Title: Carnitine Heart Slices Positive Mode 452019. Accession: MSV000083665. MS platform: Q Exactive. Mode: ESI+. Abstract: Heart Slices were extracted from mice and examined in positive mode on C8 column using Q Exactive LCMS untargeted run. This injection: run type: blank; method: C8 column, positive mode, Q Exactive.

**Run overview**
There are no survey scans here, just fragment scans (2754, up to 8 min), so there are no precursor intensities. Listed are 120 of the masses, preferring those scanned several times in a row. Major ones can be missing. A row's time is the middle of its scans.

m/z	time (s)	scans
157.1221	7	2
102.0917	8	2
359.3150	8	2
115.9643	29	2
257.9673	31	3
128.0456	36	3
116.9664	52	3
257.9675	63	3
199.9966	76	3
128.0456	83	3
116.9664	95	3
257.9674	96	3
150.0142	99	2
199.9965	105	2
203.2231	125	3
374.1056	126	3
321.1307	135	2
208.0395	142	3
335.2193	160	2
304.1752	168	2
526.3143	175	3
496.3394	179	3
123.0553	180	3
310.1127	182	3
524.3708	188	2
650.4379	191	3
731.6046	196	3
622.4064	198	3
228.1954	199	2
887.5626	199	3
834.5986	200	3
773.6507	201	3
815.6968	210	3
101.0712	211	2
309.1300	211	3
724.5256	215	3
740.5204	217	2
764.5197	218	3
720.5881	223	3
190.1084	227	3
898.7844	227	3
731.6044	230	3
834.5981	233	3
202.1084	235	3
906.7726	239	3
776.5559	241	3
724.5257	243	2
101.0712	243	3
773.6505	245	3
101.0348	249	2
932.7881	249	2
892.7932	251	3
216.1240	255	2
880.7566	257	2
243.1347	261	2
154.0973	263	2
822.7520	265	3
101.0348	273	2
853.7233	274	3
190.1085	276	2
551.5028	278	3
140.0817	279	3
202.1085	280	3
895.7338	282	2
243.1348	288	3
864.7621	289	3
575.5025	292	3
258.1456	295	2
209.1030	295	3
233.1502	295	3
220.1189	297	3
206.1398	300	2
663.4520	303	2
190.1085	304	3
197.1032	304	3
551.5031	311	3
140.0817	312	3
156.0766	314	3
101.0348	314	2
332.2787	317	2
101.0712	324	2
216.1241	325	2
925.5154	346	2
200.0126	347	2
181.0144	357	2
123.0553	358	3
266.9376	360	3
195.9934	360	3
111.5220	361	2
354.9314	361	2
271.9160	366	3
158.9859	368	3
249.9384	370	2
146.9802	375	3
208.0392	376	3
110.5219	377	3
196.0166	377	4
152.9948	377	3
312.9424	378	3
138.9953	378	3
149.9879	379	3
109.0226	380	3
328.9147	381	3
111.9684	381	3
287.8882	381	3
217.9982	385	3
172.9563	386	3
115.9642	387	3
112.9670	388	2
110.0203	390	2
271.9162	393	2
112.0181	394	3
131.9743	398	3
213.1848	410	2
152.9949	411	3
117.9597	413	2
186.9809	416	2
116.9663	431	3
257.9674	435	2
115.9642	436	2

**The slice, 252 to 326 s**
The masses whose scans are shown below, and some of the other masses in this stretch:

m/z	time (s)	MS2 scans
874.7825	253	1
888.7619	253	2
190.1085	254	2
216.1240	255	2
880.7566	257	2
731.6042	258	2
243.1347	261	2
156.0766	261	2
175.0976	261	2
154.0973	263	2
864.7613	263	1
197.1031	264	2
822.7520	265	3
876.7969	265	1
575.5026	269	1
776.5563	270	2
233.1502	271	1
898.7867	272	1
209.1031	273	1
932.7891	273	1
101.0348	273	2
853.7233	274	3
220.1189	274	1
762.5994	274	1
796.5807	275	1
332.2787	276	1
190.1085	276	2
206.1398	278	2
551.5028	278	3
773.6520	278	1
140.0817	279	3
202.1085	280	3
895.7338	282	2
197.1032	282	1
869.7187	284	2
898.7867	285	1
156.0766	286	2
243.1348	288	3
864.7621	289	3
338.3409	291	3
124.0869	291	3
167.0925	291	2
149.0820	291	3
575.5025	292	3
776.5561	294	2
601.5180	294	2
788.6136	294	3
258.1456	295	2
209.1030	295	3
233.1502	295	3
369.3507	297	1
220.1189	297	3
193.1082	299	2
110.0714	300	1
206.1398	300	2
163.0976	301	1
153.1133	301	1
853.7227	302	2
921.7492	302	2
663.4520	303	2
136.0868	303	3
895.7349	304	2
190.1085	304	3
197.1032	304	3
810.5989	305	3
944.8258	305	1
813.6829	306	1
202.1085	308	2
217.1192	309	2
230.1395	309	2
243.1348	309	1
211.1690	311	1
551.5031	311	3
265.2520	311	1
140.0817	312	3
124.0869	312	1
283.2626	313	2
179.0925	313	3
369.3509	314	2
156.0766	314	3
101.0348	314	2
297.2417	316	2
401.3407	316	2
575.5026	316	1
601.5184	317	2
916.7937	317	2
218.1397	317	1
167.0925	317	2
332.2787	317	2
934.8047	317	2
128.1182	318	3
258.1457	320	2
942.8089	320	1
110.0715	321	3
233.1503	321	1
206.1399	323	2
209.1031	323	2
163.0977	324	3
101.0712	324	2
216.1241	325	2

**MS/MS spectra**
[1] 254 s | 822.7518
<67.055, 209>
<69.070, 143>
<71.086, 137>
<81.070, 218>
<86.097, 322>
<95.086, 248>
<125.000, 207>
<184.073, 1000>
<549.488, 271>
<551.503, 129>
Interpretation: Precursor ion composition C51H100NO6+; no structure assigned.
Fragment ions: m/z 67.055 C5H7+; m/z 69.070 C5H9+; m/z 71.086 C5H11+; m/z 81.070 C6H9+; m/z 86.097 C5H12N+; m/z 95.086 C7H11+; m/z 549.488 C35H65O4+; m/z 551.503 C35H67O4+

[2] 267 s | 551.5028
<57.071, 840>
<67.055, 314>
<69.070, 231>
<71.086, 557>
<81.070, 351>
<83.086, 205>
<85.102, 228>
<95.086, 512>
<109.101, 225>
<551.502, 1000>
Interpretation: Composition C35H67O4+; not identified further. Estimated probability 1.00. Likely class: Glycerolipids.
Fragment ions: m/z 57.071 C4H9+; m/z 67.055 C5H7+; m/z 69.070 C5H9+; m/z 71.086 C5H11+; m/z 81.070 C6H9+; m/z 83.086 C6H11+; m/z 85.102 C6H13+; m/z 95.086 C7H11+; m/z 109.101 C8H13+; m/z 551.502 precursor

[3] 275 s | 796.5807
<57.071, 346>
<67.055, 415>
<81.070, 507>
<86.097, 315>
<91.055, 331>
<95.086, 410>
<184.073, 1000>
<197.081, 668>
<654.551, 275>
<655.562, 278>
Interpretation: Tentative composition C45H83NO8P+. A better scan would help confirm this. Estimated probability 0.81.
Fragment ions: m/z 57.071 C4H9+; m/z 67.055 C5H7+; m/z 81.070 C6H9+; m/z 86.097 C5H12N+; m/z 91.055 C7H7+; m/z 95.086 C7H11+; m/z 184.073 C5H15NO4P+; m/z 197.081 C10H13O4+

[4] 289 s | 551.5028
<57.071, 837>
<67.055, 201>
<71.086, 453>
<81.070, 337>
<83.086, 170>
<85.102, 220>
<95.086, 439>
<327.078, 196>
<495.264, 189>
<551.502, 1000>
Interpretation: Composition C35H67O4+; not identified further. Estimated probability 1.00. Likely class: Glycerolipids.
Fragment ions: m/z 57.071 C4H9+; m/z 67.055 C5H7+; m/z 71.086 C5H11+; m/z 81.070 C6H9+; m/z 83.086 C6H11+; m/z 85.102 C6H13+; m/z 95.086 C7H11+; m/z 551.502 precursor

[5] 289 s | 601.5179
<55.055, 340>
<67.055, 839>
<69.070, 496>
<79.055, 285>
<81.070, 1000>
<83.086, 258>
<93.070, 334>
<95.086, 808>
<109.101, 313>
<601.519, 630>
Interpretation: Composition C39H69O4+; not identified further. Estimated probability 0.99. Likely class: Glycerolipids.
Fragment ions: m/z 55.055 C4H7+; m/z 67.055 C5H7+; m/z 69.070 C5H9+; m/z 79.055 C6H7+; m/z 81.070 C6H9+; m/z 83.086 C6H11+; m/z 93.070 C7H9+; m/z 95.086 C7H11+; m/z 109.101 C8H13+; m/z 601.519 precursor

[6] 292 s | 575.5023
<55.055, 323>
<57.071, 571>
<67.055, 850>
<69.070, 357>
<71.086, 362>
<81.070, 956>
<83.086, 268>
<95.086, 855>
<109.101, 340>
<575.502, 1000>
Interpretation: Composition C37H67O4+; not identified further. Estimated probability 1.00. Likely class: Glycerolipids.
Fragment ions: m/z 55.055 C4H7+; m/z 57.071 C4H9+; m/z 67.055 C5H7+; m/z 69.070 C5H9+; m/z 71.086 C5H11+; m/z 81.070 C6H9+; m/z 83.086 C6H11+; m/z 95.086 C7H11+; m/z 109.101 C8H13+; m/z 575.502 precursor

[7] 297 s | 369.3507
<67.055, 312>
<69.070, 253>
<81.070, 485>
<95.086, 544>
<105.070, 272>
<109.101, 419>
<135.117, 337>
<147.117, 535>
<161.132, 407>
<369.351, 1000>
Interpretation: Composition C27H45+; not identified further. Estimated probability 1.00. Likely class: Steroids and steroid derivatives.
Fragment ions: m/z 67.055 C5H7+; m/z 69.070 C5H9+; m/z 81.070 C6H9+; m/z 95.086 C7H11+; m/z 105.070 C8H9+; m/z 109.101 C8H13+; m/z 135.117 C10H15+; m/z 147.117 C11H15+; m/z 161.132 C12H17+; m/z 369.351 precursor

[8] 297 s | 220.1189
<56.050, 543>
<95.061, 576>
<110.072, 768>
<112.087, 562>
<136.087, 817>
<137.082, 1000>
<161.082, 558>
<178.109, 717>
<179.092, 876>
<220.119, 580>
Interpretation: Tentative composition C10H14N5O+. Estimated probability 0.69.
Fragment ions: m/z 56.050 C3H6N+; m/z 95.061 C5H7N2+; m/z 110.072 C5H8N3+; m/z 112.087 C5H10N3+; m/z 136.087 C7H10N3+ (loss of C3H4N2O); m/z 137.082 C6H9N4+ (loss of C4H5NO); m/z 161.082 C8H9N4+ (loss of C2H5NO); m/z 178.109 C8H12N5+ (loss of C2H2O); m/z 179.092 C8H11N4O+ (loss of C2H3N); m/z 220.119 precursor

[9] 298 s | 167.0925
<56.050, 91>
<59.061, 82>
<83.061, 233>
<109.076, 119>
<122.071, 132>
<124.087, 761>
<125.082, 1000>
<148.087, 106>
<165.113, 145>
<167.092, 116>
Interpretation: Likely formula C7H10N4O ([M+H]+, ion C7H11N4O+). Estimated probability 0.90. Likely class: Organonitrogen compounds.
Fragment ions: m/z 56.050 C3H6N+; m/z 59.061 C2H7N2+; m/z 83.061 C4H7N2+ (loss of C3H4N2O); m/z 109.076 C6H9N2+ (loss of CH2N2O); m/z 122.071 C6H8N3+ (loss of CH3NO); m/z 124.087 C6H10N3+ (loss of HNCO); m/z 125.082 C5H9N4+ (loss of C2H2O); m/z 167.092 precursor
Chance of each structure for C7H10N4O [M+H]+: CC(=O)Nc1nc(C)nc(C)n1 (in silico), p=0.06; CC(=O)Nc1nnc(C)c(C)n1 (in silico), p=0.05; N-[6-(methylamino)pyrimidin-4-yl]acetamide, CNc1cc(NC(C)=O)ncn1, p=0.04; not listed, p=0.85

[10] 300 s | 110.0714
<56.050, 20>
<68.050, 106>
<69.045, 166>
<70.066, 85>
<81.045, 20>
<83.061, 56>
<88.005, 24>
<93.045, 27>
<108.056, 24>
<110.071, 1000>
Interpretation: Composition C5H8N3+; not identified further. Estimated probability 1.00.
Fragment ions: m/z 56.050 C3H6N+ (loss of C2H2N2); m/z 68.050 C4H6N+ (loss of CH2N2); m/z 69.045 C3H5N2+ (loss of C2H3N); m/z 70.066 C4H8N+ (loss of CN2); m/z 81.045 C4H5N2+ (loss of CH3N); m/z 83.061 C4H7N2+ (loss of HCN); m/z 93.045 C5H5N2+ (loss of NH3)

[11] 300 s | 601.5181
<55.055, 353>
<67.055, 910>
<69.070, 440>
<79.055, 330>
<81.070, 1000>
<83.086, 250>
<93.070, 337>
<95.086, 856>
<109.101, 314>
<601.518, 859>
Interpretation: Composition C39H69O4+; not identified further. Estimated probability 0.99. Likely class: Glycerolipids.
Fragment ions: m/z 55.055 C4H7+; m/z 67.055 C5H7+; m/z 69.070 C5H9+; m/z 79.055 C6H7+; m/z 81.070 C6H9+; m/z 83.086 C6H11+; m/z 93.070 C7H9+; m/z 95.086 C7H11+; m/z 109.101 C8H13+; m/z 601.518 precursor

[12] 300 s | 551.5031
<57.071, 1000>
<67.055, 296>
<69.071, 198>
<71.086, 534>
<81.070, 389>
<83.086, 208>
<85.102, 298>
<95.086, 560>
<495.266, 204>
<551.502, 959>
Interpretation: Composition C35H67O4+; not identified further. Estimated probability 1.00. Likely class: Glycerolipids.
Fragment ions: m/z 57.071 C4H9+; m/z 67.055 C5H7+; m/z 69.071 C5H9+; m/z 71.086 C5H11+; m/z 81.070 C6H9+; m/z 83.086 C6H11+; m/z 85.102 C6H13+; m/z 95.086 C7H11+; m/z 551.502 precursor

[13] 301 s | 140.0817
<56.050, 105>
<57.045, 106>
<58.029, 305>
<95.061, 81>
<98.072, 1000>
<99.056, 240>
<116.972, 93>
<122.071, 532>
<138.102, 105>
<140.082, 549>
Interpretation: Likely formula C6H9N3O ([M+H]+, ion C6H10N3O+). Estimated probability 0.86.
Fragment ions: m/z 56.050 C3H6N+ (loss of C3H4N2O); m/z 57.045 C2H5N2+ (loss of C4H5NO); m/z 58.029 C2H4NO+ (loss of C4H6N2); m/z 95.061 C5H7N2+ (loss of CH3NO); m/z 98.072 C4H8N3+ (loss of C2H2O); m/z 99.056 C4H7N2O+ (loss of C2H3N); m/z 122.071 C6H8N3+ (loss of H2O); m/z 140.082 precursor

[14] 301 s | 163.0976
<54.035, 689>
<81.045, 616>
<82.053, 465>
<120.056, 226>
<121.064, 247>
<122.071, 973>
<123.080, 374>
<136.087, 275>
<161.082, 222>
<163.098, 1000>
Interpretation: Composition C8H11N4+; not identified further. Estimated probability 1.00.
Fragment ions: m/z 54.035 C3H4N+; m/z 81.045 C4H5N2+ (loss of C4H6N2); m/z 120.056 C6H6N3+ (loss of C2H5N); m/z 121.064 C6H7N3+•; m/z 122.071 C6H8N3+ (loss of C2H3N); m/z 123.080 C6H9N3+•; m/z 136.087 C7H10N3+ (loss of HCN); m/z 163.098 precursor

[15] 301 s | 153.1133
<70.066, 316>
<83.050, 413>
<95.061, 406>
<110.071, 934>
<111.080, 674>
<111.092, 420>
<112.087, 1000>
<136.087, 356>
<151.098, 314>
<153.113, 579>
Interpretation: Composition C7H13N4+; not identified further. Estimated probability 0.98.
Fragment ions: m/z 70.066 C4H8N+ (loss of C3H5N3); m/z 95.061 C5H7N2+ (loss of C2H6N2); m/z 110.071 C5H8N3+ (loss of C2H5N); m/z 111.092 C6H11N2+ (loss of CH2N2); m/z 112.087 C5H10N3+ (loss of C2H3N); m/z 136.087 C7H10N3+ (loss of NH3); m/z 153.113 precursor

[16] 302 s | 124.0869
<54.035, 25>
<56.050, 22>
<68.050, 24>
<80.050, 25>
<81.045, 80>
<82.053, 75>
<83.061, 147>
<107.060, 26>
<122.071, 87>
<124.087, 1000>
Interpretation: Composition C6H10N3+; not identified further. Estimated probability 1.00.
Fragment ions: m/z 54.035 C3H4N+ (loss of C3H6N2); m/z 56.050 C3H6N+ (loss of C3H4N2); m/z 68.050 C4H6N+ (loss of C2H4N2); m/z 80.050 C5H6N+ (loss of CH4N2); m/z 81.045 C4H5N2+ (loss of C2H5N); m/z 83.061 C4H7N2+ (loss of C2H3N); m/z 107.060 C6H7N2+ (loss of NH3); m/z 124.087 precursor

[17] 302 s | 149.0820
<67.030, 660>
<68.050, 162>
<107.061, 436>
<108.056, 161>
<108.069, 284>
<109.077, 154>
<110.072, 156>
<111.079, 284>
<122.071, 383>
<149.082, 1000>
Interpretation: Composition C7H9N4+; not identified further. Estimated probability 0.99.
Fragment ions: m/z 67.030 C3H3N2+ (loss of C4H6N2); m/z 68.050 C4H6N+ (loss of C3H3N3); m/z 107.061 C6H7N2+ (loss of CH2N2); m/z 108.056 C5H6N3+ (loss of C2H3N); m/z 108.069 C6H8N2+•; m/z 109.077 C6H9N2+ (loss of CN2); m/z 110.072 C5H8N3+ (loss of C2HN); m/z 122.071 C6H8N3+ (loss of HCN)

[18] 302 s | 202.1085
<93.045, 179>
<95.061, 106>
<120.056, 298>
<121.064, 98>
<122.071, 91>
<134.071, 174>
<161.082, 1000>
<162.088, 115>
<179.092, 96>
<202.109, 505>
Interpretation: Composition C10H12N5+; not identified further. Estimated probability 0.99.
Fragment ions: m/z 93.045 C5H5N2+; m/z 95.061 C5H7N2+; m/z 120.056 C6H6N3+ (loss of C4H6N2); m/z 122.071 C6H8N3+ (loss of C4H4N2); m/z 134.071 C7H8N3+ (loss of C3H4N2); m/z 161.082 C8H9N4+ (loss of C2H3N); m/z 202.109 precursor

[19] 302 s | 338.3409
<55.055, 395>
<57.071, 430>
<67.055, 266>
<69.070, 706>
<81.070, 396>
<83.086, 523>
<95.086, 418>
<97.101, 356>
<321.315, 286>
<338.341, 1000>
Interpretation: FA 22:1 amide, C22H43NO, [M+H]+ (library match). Class: fatty acid amide.
Fragment ions: m/z 55.055 C4H7+; m/z 57.071 C4H9+; m/z 67.055 C5H7+; m/z 69.070 C5H9+; m/z 81.070 C6H9+; m/z 83.086 C6H11+; m/z 95.086 C7H11+; m/z 97.101 C7H13+; m/z 338.341 precursor

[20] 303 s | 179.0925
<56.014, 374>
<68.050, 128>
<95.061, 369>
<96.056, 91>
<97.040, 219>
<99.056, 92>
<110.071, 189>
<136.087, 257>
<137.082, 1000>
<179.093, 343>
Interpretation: Composition C8H11N4O+; not identified further. Estimated probability 0.98.
Fragment ions: m/z 56.014 C2H2NO+; m/z 68.050 C4H6N+; m/z 95.061 C5H7N2+ (loss of C3H4N2O); m/z 96.056 C4H6N3+ (loss of C4H5NO); m/z 97.040 C4H5N2O+ (loss of C4H6N2); m/z 99.056 C4H7N2O+ (loss of C4H4N2); m/z 110.071 C5H8N3+ (loss of C3H3NO); m/z 136.087 C7H10N3+ (loss of HNCO); m/z 137.082 C6H9N4+ (loss of C2H2O); m/z 179.093 precursor

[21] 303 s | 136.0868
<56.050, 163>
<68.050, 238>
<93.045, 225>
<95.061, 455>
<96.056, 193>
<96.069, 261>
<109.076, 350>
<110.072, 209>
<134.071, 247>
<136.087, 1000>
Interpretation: Composition C7H10N3+; not identified further. Estimated probability 1.00.
Fragment ions: m/z 56.050 C3H6N+ (loss of C4H4N2); m/z 68.050 C4H6N+ (loss of C3H4N2); m/z 93.045 C5H5N2+ (loss of C2H5N); m/z 95.061 C5H7N2+ (loss of C2H3N); m/z 96.056 C4H6N3+ (loss of C3H4); m/z 109.076 C6H9N2+ (loss of HCN); m/z 110.072 C5H8N3+ (loss of C2H2); m/z 136.087 precursor

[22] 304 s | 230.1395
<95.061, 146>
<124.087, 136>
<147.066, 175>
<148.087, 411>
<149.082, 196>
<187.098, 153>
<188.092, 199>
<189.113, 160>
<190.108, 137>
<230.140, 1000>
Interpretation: Composition C12H16N5+; not identified further. Another ion of the same compound would help confirm this. Estimated probability 0.91.
Fragment ions: m/z 95.061 C5H7N2+; m/z 124.087 C6H10N3+; m/z 147.066 C7H7N4+ (loss of C5H9N); m/z 148.087 C8H10N3+ (loss of C4H6N2); m/z 149.082 C7H9N4+ (loss of C5H7N); m/z 187.098 C10H11N4+ (loss of C2H5N); m/z 189.113 C10H13N4+ (loss of C2H3N); m/z 230.140 precursor

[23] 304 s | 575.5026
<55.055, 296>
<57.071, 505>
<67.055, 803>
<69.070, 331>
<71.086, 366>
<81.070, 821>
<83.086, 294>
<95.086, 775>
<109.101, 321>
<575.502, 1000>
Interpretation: Composition C37H67O4+; not identified further. Estimated probability 1.00. Likely class: Glycerolipids.
Fragment ions: m/z 55.055 C4H7+; m/z 57.071 C4H9+; m/z 67.055 C5H7+; m/z 69.070 C5H9+; m/z 71.086 C5H11+; m/z 81.070 C6H9+; m/z 83.086 C6H11+; m/z 95.086 C7H11+; m/z 109.101 C8H13+; m/z 575.502 precursor

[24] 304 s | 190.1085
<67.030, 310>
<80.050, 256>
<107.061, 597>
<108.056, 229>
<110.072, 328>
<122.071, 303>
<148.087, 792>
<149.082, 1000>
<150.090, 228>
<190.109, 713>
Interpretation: Composition C9H12N5+; not identified further. Estimated probability 0.97.
Fragment ions: m/z 67.030 C3H3N2+; m/z 80.050 C5H6N+; m/z 107.061 C6H7N2+ (loss of C3H5N3); m/z 108.056 C5H6N3+ (loss of C4H6N2); m/z 110.072 C5H8N3+ (loss of C4H4N2); m/z 122.071 C6H8N3+ (loss of C3H4N2); m/z 148.087 C8H10N3+ (loss of CH2N2); m/z 149.082 C7H9N4+ (loss of C2H3N); m/z 190.109 precursor

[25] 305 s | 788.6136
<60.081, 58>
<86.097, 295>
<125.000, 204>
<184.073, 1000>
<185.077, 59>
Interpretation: phosphatidylcholine; PC 36:1; C44H86NO8P; [M+H]+.
Fragment ions: m/z 60.081 C3H10N+; m/z 86.097 C5H12N+; m/z 125.000 C2H6O4P+; m/z 184.073 C5H15NO4P+

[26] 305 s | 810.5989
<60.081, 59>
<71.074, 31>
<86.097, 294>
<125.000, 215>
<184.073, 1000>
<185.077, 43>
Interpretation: Lipid: PC 38:4 (C46H84NO8P, [M+H]+).
Fragment ions: m/z 60.081 C3H10N+; m/z 86.097 C5H12N+; m/z 125.000 C2H6O4P+; m/z 184.073 C5H15NO4P+

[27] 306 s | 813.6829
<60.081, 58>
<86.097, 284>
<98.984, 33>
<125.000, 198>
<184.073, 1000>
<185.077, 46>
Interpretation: Lipid: SM 42:2;O2 (C47H93N2O6P, [M+H]+).
Fragment ions: m/z 60.081 C3H10N+; m/z 86.097 C5H12N+; m/z 125.000 C2H6O4P+; m/z 184.073 C5H15NO4P+

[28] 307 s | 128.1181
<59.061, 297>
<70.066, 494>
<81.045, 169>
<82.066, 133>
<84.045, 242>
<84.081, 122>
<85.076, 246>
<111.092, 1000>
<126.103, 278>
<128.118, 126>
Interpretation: Composition C6H14N3+; not identified further. Estimated probability 0.99.
Fragment ions: m/z 59.061 C2H7N2+ (loss of C4H7N); m/z 70.066 C4H8N+ (loss of C2H6N2); m/z 82.066 C5H8N+ (loss of CH6N2); m/z 84.081 C5H10N+ (loss of CH4N2); m/z 85.076 C4H9N2+ (loss of C2H5N); m/z 111.092 C6H11N2+ (loss of NH3); m/z 128.118 precursor

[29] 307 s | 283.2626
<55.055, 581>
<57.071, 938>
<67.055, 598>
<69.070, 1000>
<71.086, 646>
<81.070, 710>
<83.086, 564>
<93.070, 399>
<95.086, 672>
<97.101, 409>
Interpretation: C18H34O2, [M+H]+: FA 18:1 or an isomer (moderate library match). Compound class: fatty acid.
Fragment ions: m/z 55.055 C4H7+; m/z 57.071 C4H9+; m/z 67.055 C5H7+; m/z 69.070 C5H9+; m/z 71.086 C5H11+; m/z 81.070 C6H9+; m/z 83.086 C6H11+; m/z 93.070 C7H9+; m/z 95.086 C7H11+; m/z 97.101 C7H13+

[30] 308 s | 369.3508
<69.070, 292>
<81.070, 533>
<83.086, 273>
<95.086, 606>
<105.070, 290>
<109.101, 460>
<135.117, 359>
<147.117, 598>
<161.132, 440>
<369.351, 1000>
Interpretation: Composition C27H45+; not identified further. Estimated probability 1.00. Likely class: Steroids and steroid derivatives.
Fragment ions: m/z 69.070 C5H9+; m/z 81.070 C6H9+; m/z 83.086 C6H11+; m/z 95.086 C7H11+; m/z 105.070 C8H9+; m/z 109.101 C8H13+; m/z 135.117 C10H15+; m/z 147.117 C11H15+; m/z 161.132 C12H17+; m/z 369.351 precursor

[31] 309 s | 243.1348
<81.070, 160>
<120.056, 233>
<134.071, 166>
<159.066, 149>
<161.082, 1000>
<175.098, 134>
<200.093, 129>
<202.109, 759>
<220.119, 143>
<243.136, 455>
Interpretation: Composition C12H15N6+; not identified further. Another ion of the same compound would help confirm this. Estimated probability 0.94.
Fragment ions: m/z 81.070 C6H9+; m/z 120.056 C6H6N3+; m/z 134.071 C7H8N3+; m/z 159.066 C8H7N4+ (loss of C4H8N2); m/z 161.082 C8H9N4+ (loss of C4H6N2); m/z 175.098 C9H11N4+ (loss of C3H4N2); m/z 200.093 C10H10N5+ (loss of C2H5N); m/z 202.109 C10H12N5+ (loss of C2H3N); m/z 243.136 precursor

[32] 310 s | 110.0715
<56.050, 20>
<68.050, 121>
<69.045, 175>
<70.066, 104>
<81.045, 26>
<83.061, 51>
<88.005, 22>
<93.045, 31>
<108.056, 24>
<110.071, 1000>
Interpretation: Composition C5H8N3+; not identified further. Estimated probability 1.00.
Fragment ions: m/z 56.050 C3H6N+ (loss of C2H2N2); m/z 68.050 C4H6N+ (loss of CH2N2); m/z 69.045 C3H5N2+ (loss of C2H3N); m/z 70.066 C4H8N+ (loss of CN2); m/z 81.045 C4H5N2+ (loss of CH3N); m/z 83.061 C4H7N2+ (loss of HCN); m/z 93.045 C5H5N2+ (loss of NH3); m/z 110.071 precursor

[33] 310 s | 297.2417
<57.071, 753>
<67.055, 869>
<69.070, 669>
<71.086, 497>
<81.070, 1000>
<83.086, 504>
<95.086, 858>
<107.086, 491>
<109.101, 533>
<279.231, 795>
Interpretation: Composition C18H33O3+; not identified further. Estimated probability 1.00.
Fragment ions: m/z 57.071 C4H9+; m/z 67.055 C5H7+; m/z 69.070 C5H9+; m/z 71.086 C5H11+; m/z 81.070 C6H9+; m/z 83.086 C6H11+; m/z 95.086 C7H11+; m/z 107.086 C8H11+; m/z 109.101 C8H13+

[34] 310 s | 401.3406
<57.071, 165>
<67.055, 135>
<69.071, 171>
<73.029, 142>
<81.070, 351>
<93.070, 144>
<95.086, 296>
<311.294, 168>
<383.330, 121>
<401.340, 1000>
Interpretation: Tentative: 7-Oxocholesterol (C27H44O2, [M+H]+), CC(C)CCCC(C)C1CCC2C3C(=O)C=C4CC(O)CCC4(C)C3CCC12C, or a close isomer. Belongs to Steroids and steroid derivatives.
Fragment ions: m/z 57.071 C4H9+; m/z 67.055 C5H7+; m/z 69.071 C5H9+; m/z 81.070 C6H9+; m/z 93.070 C7H9+; m/z 95.086 C7H11+; m/z 383.330 C27H43O+ (loss of H2O); m/z 401.340 precursor

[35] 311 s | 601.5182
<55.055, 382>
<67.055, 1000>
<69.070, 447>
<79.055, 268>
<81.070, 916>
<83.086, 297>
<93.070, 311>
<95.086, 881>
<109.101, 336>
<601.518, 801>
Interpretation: Composition C39H69O4+; not identified further. Estimated probability 0.99. Likely class: Glycerolipids.
Fragment ions: m/z 55.055 C4H7+; m/z 67.055 C5H7+; m/z 69.070 C5H9+; m/z 79.055 C6H7+; m/z 81.070 C6H9+; m/z 83.086 C6H11+; m/z 93.070 C7H9+; m/z 95.086 C7H11+; m/z 109.101 C8H13+; m/z 601.518 precursor

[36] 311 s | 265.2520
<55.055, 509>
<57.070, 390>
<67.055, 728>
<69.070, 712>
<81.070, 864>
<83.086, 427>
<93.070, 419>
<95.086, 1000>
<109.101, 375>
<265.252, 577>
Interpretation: Composition C18H33O+; not identified further. Estimated probability 1.00. Likely class: Fatty Acyls.
Fragment ions: m/z 55.055 C4H7+; m/z 57.070 C4H9+; m/z 67.055 C5H7+; m/z 69.070 C5H9+; m/z 81.070 C6H9+; m/z 83.086 C6H11+; m/z 93.070 C7H9+; m/z 95.086 C7H11+; m/z 109.101 C8H13+; m/z 265.252 precursor

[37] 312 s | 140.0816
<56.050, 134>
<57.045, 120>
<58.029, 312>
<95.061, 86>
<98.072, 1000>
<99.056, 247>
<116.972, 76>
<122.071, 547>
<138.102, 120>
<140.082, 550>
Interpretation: Likely formula C6H9N3O ([M+H]+, ion C6H10N3O+). Estimated probability 0.86.
Fragment ions: m/z 56.050 C3H6N+ (loss of C3H4N2O); m/z 57.045 C2H5N2+ (loss of C4H5NO); m/z 58.029 C2H4NO+ (loss of C4H6N2); m/z 95.061 C5H7N2+ (loss of CH3NO); m/z 98.072 C4H8N3+ (loss of C2H2O); m/z 99.056 C4H7N2O+ (loss of C2H3N); m/z 122.071 C6H8N3+ (loss of H2O); m/z 140.082 precursor

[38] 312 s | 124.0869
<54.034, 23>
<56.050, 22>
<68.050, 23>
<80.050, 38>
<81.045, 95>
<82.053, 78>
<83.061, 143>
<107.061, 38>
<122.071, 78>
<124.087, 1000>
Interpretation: Composition C6H10N3+; not identified further. Estimated probability 1.00.
Fragment ions: m/z 54.034 C3H4N+ (loss of C3H6N2); m/z 56.050 C3H6N+ (loss of C3H4N2); m/z 68.050 C4H6N+ (loss of C2H4N2); m/z 80.050 C5H6N+ (loss of CH4N2); m/z 81.045 C4H5N2+ (loss of C2H5N); m/z 83.061 C4H7N2+ (loss of C2H3N); m/z 107.061 C6H7N2+ (loss of NH3); m/z 124.087 precursor

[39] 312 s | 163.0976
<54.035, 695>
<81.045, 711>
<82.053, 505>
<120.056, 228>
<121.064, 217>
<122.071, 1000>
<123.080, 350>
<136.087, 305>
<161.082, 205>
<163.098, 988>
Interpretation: Composition C8H11N4+; not identified further. Estimated probability 1.00.
Fragment ions: m/z 54.035 C3H4N+; m/z 81.045 C4H5N2+ (loss of C4H6N2); m/z 120.056 C6H6N3+ (loss of C2H5N); m/z 121.064 C6H7N3+•; m/z 122.071 C6H8N3+ (loss of C2H3N); m/z 123.080 C6H9N3+•; m/z 136.087 C7H10N3+ (loss of HCN); m/z 163.098 precursor

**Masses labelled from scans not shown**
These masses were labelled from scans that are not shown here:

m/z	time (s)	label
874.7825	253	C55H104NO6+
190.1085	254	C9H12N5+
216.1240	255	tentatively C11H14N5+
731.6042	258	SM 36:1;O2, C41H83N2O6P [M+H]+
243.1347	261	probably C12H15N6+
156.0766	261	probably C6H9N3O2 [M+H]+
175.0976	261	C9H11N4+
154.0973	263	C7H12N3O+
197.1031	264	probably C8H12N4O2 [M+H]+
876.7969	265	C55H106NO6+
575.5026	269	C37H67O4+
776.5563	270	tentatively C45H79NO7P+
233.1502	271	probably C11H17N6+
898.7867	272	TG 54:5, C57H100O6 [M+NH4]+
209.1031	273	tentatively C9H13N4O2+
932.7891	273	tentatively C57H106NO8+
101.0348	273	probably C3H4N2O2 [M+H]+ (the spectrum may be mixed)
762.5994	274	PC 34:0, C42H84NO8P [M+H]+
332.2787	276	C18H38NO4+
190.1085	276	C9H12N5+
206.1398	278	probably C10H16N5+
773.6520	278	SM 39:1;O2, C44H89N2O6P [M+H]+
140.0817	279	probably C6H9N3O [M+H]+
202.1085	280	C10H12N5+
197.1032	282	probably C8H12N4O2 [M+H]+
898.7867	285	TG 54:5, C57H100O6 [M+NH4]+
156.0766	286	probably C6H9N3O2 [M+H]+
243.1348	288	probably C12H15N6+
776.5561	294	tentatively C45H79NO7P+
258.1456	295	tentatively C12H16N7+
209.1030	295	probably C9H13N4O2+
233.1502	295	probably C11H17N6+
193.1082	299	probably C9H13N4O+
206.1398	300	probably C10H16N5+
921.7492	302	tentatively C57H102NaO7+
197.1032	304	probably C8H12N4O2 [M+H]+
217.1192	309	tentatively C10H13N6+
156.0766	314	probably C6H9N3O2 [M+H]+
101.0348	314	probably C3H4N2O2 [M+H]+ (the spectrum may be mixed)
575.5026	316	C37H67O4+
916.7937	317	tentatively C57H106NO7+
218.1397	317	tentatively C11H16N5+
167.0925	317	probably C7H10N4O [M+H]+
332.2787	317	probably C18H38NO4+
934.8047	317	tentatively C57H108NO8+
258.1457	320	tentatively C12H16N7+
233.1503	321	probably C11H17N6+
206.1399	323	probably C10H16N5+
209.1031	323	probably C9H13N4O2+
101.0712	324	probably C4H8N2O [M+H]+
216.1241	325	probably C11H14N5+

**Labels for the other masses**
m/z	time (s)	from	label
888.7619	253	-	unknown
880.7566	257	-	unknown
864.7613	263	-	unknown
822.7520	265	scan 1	C51H100NO6+
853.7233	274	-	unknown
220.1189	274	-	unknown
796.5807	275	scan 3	tentatively C45H83NO8P+
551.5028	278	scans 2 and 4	C35H67O4+
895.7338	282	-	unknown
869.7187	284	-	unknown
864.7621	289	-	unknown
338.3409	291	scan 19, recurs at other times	putatively FA 22:1 amide, C22H43NO [M+H]+, usually a lab contaminant (perhaps background, or a peak's tail)
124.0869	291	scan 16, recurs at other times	C6H10N3+ (perhaps background, or a peak's tail)
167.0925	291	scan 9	probably C7H10N4O [M+H]+
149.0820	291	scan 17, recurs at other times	C7H9N4+ (perhaps background, or a peak's tail)
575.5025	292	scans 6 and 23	C37H67O4+
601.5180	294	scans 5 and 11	C39H69O4+
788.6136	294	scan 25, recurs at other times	PC 36:1, C44H86NO8P [M+H]+ (perhaps background, or a peak's tail)
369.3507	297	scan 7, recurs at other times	C27H45+ (perhaps background, or a peak's tail)
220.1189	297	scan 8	tentatively C10H14N5O+
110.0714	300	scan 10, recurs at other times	C5H8N3+ (perhaps background, or a peak's tail)
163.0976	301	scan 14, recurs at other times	C8H11N4+ (perhaps background, or a peak's tail)
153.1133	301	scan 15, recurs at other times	C7H13N4+ (perhaps background, or a peak's tail)
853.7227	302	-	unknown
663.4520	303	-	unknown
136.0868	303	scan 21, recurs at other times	C7H10N3+ (perhaps background, or a peak's tail)
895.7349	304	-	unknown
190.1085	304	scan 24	C9H12N5+
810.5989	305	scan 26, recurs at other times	PC 38:4, C46H84NO8P [M+H]+ (perhaps background, or a peak's tail)
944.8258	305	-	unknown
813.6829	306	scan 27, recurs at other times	SM 42:2;O2, C47H93N2O6P [M+H]+ (perhaps background, or a peak's tail)
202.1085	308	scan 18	C10H12N5+
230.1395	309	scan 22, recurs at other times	probably C12H16N5+ (perhaps background, or a peak's tail)
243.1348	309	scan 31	probably C12H15N6+
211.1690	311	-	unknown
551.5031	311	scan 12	C35H67O4+
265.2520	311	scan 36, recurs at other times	C18H33O+ (perhaps background, or a peak's tail)
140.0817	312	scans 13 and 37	probably C6H9N3O [M+H]+
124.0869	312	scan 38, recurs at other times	C6H10N3+ (perhaps background, or a peak's tail)
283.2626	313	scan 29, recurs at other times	tentatively FA 18:1 or an isomer, C18H34O2 [M+H]+ (perhaps background, or a peak's tail)
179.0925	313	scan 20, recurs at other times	C8H11N4O+ (perhaps background, or a peak's tail)
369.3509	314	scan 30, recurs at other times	C27H45+ (perhaps background, or a peak's tail)
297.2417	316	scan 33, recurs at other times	C18H33O3+ (perhaps background, or a peak's tail)
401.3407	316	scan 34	tentatively 7-Oxocholesterol or an isomer, C27H44O2 [M+H]+
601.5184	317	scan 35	C39H69O4+
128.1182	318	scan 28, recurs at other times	C6H14N3+ (perhaps background, or a peak's tail)
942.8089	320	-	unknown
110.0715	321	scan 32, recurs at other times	C5H8N3+ (perhaps background, or a peak's tail)
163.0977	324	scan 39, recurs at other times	C8H11N4+ (perhaps background, or a peak's tail)